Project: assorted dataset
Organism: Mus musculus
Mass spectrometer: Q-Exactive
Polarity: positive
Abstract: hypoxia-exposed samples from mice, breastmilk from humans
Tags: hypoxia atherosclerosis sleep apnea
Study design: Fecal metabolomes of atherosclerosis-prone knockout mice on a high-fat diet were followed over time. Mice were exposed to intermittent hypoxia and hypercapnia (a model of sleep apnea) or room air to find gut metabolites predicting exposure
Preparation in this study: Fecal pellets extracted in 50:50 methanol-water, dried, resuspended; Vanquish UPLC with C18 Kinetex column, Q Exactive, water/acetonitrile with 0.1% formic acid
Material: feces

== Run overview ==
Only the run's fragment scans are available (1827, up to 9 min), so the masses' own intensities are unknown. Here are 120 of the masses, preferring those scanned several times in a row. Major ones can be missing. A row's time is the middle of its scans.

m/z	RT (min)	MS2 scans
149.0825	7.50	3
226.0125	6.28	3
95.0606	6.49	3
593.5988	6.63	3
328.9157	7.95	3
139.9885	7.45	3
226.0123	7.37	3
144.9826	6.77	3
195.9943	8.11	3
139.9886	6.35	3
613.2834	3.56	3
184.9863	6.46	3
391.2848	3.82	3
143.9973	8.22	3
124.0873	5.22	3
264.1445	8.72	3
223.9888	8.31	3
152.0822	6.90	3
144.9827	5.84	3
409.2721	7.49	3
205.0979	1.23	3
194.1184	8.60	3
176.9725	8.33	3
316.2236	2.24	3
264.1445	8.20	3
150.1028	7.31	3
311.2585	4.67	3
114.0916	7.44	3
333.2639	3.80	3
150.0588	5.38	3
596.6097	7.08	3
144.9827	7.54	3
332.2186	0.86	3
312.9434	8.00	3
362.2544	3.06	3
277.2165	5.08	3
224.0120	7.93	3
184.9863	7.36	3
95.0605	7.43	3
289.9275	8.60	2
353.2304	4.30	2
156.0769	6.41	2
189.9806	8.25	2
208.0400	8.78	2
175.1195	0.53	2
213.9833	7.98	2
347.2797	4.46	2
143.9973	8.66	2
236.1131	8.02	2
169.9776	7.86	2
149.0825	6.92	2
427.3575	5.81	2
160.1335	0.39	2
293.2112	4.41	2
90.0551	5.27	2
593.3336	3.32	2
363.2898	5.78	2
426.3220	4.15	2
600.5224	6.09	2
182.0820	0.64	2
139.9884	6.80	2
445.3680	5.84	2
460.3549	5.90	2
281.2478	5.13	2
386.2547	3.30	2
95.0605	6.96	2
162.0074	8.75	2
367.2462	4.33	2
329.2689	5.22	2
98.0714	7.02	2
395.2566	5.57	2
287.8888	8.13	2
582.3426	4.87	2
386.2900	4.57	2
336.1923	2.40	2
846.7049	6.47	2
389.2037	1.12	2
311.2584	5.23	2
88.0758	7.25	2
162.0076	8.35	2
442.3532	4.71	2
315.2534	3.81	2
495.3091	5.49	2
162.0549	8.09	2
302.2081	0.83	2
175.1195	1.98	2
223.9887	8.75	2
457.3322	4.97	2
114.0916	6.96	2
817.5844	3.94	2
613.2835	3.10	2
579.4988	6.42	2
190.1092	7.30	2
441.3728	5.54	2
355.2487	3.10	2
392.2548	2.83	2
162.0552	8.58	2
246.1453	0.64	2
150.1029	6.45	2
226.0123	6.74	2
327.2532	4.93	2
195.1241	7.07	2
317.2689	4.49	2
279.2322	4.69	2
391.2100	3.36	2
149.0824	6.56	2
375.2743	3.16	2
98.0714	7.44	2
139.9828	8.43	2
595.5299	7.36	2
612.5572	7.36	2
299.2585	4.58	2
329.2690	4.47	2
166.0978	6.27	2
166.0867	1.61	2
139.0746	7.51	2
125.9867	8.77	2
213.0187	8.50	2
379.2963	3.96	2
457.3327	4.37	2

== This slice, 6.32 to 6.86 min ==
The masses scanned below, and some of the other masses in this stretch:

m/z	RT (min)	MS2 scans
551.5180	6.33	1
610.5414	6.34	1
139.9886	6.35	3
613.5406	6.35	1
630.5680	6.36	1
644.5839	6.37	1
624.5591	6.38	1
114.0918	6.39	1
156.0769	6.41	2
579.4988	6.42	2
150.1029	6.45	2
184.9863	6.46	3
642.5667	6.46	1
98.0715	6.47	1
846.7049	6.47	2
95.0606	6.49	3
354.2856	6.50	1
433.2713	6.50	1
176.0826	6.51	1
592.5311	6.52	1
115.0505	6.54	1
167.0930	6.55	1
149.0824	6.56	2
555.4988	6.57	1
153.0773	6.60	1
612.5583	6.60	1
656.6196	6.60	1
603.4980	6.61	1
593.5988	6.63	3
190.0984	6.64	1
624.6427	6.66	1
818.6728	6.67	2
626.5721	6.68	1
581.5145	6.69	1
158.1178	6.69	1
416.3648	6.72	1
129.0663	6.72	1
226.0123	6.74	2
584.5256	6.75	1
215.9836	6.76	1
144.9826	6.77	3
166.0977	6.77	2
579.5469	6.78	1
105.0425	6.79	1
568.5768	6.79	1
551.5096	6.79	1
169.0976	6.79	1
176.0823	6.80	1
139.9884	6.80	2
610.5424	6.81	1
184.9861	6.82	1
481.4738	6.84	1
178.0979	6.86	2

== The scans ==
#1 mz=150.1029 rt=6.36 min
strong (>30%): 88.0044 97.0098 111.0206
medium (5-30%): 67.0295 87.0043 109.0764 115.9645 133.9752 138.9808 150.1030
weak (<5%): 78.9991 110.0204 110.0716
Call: Ion formula probably C8H12N3+. The call may need more than this one scan. Much of the strong signal is not assigned to this ion.

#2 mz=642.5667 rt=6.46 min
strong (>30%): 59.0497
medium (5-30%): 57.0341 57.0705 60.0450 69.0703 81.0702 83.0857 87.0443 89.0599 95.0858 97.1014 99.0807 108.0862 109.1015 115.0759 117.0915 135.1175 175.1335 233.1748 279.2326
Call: Ion formula probably C38H76NO6+. Another ion of the same compound would help confirm this. Estimated probability 0.61.

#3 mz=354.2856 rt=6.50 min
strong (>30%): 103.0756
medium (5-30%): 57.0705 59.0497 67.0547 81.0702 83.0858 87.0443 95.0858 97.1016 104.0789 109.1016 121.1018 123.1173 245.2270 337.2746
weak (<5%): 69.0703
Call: [M+NH4]+ of C17H36O6; best candidate, uncertain: CCCCOCCOCCOCOCCOCCOCCCC. Estimated probability 0.53.
Candidates for C17H36O6 [M+NH4]+, with the chance of each:
CCCCOCCOCCOCOCCOCCOCCCC 53%
CC(C)COCCOCCOCOCCOCCOCC(C)C 6%
other 41%

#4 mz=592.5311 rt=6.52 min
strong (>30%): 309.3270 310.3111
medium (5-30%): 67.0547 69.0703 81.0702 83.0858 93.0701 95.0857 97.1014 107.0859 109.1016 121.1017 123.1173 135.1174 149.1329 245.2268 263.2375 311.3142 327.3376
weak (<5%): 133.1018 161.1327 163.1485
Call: Composition C37H70NO4+; not identified further. A better scan would help confirm this. Estimated probability 0.95.

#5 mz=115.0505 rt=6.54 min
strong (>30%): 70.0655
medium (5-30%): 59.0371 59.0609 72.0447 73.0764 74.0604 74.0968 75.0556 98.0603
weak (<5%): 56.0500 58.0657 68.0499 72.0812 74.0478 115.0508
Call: Ion formula probably C4H7N2O2+. The call may need more than this one scan. Much of the strong signal is not assigned to this ion.

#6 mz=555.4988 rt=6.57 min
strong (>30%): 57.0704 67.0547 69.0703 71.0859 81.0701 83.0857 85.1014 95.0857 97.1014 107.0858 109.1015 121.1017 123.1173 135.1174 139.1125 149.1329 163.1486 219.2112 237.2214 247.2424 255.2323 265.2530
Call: Likely formula C34H66O5 ([M+H]+, ion C34H67O5+). Estimated probability 0.93.

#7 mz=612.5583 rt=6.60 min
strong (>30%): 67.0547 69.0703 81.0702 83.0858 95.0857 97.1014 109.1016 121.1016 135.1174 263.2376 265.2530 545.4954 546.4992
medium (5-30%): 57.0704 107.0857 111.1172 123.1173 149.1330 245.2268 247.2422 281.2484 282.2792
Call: Composition C37H74NO5+; not identified further. Estimated probability 0.98.

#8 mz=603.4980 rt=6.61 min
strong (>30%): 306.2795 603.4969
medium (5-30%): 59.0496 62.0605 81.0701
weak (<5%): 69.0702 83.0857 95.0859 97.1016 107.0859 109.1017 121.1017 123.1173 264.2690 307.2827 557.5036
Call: Ion formula probably C36H68NaO5+. Another ion of the same compound would help confirm this.

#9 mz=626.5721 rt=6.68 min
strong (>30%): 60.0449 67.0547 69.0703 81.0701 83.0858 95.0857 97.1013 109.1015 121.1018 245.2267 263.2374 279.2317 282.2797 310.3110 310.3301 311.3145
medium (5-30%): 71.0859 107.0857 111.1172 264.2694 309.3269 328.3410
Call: Ion formula probably C38H76NO5+. Estimated probability 0.73.

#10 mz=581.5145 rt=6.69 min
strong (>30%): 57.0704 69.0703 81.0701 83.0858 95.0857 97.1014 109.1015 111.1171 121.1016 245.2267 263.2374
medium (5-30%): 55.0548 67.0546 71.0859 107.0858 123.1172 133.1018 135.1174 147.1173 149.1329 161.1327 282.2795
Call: Ion formula probably C36H69O5+. Estimated probability 0.72.

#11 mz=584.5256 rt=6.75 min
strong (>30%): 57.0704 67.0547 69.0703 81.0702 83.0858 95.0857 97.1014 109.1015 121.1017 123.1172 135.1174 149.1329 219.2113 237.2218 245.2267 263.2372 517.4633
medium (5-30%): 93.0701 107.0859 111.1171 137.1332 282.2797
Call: Composition C35H70NO5+; not identified further. Estimated probability 0.95.

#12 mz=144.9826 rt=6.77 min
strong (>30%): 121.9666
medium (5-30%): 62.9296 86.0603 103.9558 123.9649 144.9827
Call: Likely inorganic or metal-containing ion. Estimated probability 0.80.

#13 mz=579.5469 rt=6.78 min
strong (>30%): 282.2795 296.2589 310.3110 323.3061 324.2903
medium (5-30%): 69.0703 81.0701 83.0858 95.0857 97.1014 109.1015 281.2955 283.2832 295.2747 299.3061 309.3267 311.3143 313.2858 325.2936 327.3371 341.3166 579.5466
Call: Likely formula C36H70N2O3 ([M+H]+, ion C36H71N2O3+). Estimated probability 0.82.
Candidates for C36H70N2O3 [M+H]+, with the chance of each:
CCCCCCCCCCCCCCCC(=O)NCCN(C(C)=O)C(=O)CCCCCCCCCCCCCCC (in silico) 13%
CCCCCCCCCCCCCCCC(=O)N(CCNC(C)=O)C(=O)CCCCCCCCCCCCCCC (in silico) 3%
other 84%

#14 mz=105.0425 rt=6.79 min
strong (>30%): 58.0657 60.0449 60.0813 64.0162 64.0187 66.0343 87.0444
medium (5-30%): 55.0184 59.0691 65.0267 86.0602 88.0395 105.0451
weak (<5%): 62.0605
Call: Composition C4H6N2Na+; not identified further. Another ion of the same compound would help confirm this.

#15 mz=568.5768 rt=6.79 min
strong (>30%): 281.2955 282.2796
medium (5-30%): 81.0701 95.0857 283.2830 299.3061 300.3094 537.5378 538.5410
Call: Tentatively N-[2-(hexadecanoylamino)ethyl]heptadecanamide, CCCCCCCCCCCCCCCCC(=O)NCCNC(=O)CCCCCCCCCCCCCCC or a related isomer (C35H70N2O2, [M+NH4]+). A better scan would help confirm this. Estimated probability 0.53.

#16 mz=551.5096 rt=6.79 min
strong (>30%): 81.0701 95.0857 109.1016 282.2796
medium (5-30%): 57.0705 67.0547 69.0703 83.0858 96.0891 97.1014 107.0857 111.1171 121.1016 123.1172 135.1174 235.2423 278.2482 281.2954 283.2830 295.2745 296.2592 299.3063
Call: Fragments with one fitting formula: 109.1016 C8H13+, 97.1014 C7H13+, 95.0857 C7H11+, 83.0858 C6H11+, 81.0701 C6H9+. Formula: undetermined. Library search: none.

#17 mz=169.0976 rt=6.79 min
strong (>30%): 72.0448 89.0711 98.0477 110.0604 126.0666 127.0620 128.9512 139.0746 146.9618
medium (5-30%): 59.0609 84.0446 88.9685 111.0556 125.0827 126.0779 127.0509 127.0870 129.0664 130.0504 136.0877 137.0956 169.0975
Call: Losses from the precursor: C2H2O to 127.0870, C3H6 to 127.0509. Ion formula probably C8H13N2O2+.

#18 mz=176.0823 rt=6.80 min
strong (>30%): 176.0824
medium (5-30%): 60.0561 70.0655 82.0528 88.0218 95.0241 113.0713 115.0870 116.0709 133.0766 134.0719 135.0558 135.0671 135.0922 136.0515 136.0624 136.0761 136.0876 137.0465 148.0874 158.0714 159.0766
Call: Losses from the precursor: H2O to 158.0714, CO to 148.0874, C2H2O to 134.0719, HNCO to 133.0766. Ion formula probably C9H10N3O+. A better scan would help confirm this.

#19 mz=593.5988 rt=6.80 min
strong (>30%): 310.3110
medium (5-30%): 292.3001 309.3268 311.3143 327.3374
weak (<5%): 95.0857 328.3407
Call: [M+H]+ of C38H76N2O2; probably CCCCCCCCCCCCCCCCCC(=O)NCCNC(=O)CCCCCCCCCCCCCCCCC or a near isomer. Estimated probability 0.74. Likely class: Fatty Acyls.

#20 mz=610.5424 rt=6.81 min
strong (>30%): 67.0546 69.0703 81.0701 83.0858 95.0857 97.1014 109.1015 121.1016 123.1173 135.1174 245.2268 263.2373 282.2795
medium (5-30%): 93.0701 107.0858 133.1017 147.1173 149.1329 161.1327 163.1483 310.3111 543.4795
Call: Fragments with one fitting formula: 109.1015 C8H13+, 95.0857 C7H11+, 83.0858 C6H11+, 81.0701 C6H9+, 67.0546 C5H7+. Candidate ion formulas, none certain: C37H72NO5+, score 0.89. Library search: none.

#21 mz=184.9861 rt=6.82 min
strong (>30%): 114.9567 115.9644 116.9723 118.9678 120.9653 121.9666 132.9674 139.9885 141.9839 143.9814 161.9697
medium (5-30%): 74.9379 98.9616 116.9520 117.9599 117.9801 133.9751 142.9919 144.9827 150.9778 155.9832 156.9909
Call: Likely inorganic or metal-containing ion. Estimated probability 0.80.

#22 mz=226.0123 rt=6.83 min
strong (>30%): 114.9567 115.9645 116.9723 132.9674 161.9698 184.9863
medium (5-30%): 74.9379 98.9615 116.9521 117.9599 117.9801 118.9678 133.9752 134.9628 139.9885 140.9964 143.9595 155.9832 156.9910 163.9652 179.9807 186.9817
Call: Likely inorganic or metal-containing ion. Estimated probability 0.80.

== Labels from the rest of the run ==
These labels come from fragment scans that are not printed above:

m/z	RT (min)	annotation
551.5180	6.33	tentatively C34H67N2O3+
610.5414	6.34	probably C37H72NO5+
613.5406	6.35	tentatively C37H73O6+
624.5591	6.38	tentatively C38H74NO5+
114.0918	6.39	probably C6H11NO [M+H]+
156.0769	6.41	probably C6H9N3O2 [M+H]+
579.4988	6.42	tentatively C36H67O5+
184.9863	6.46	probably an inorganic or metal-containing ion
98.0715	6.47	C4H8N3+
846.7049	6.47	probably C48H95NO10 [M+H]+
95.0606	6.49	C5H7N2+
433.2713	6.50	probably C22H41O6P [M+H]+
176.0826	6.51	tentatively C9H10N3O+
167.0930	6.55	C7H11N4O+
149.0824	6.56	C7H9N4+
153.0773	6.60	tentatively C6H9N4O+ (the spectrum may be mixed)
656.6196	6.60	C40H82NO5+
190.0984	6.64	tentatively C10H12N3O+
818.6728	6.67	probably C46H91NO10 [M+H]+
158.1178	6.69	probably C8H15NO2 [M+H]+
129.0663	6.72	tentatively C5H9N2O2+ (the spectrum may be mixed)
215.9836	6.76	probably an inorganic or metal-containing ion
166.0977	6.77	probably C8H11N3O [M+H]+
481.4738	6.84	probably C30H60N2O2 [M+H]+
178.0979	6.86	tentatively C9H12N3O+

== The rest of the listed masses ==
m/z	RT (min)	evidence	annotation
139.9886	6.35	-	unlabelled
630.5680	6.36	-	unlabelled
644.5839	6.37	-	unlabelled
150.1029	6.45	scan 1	tentatively C8H12N3+ (the spectrum may be mixed)
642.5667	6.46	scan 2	tentatively C38H76NO6+
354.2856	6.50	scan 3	tentatively CCCCOCCOCCOCOCCOCCOCCCC, C17H36O6 [M+NH4]+, usually a lab contaminant
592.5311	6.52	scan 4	probably C37H70NO4+
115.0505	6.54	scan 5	tentatively C4H7N2O2+ (the spectrum may be mixed)
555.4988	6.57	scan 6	probably C34H66O5 [M+H]+
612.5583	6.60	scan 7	C37H74NO5+
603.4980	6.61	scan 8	tentatively C36H68NaO5+
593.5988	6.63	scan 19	likely CCCCCCCCCCCCCCCCCC(=O)NCCNC(=O)CCCCCCCCCCCCCCCCC or an isomer, C38H76N2O2 [M+H]+, usually a lab contaminant
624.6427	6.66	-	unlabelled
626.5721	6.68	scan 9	tentatively C38H76NO5+
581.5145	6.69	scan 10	tentatively C36H69O5+
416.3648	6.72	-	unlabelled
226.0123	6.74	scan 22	probably an inorganic or metal-containing ion
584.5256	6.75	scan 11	C35H70NO5+
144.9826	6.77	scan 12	probably an inorganic or metal-containing ion
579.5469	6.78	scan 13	probably C36H70N2O3 [M+H]+
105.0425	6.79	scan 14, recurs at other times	probably C4H6N2Na+ (perhaps background, or a peak's tail)
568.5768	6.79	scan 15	tentatively N-[2-(hexadecanoylamino)ethyl]heptadecanamide or an isomer, C35H70N2O2 [M+NH4]+, usually a lab contaminant
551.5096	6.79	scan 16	unlabelled
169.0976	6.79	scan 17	tentatively C8H13N2O2+
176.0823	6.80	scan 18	tentatively C9H10N3O+
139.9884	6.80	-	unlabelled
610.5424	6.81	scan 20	unlabelled
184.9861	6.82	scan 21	probably an inorganic or metal-containing ion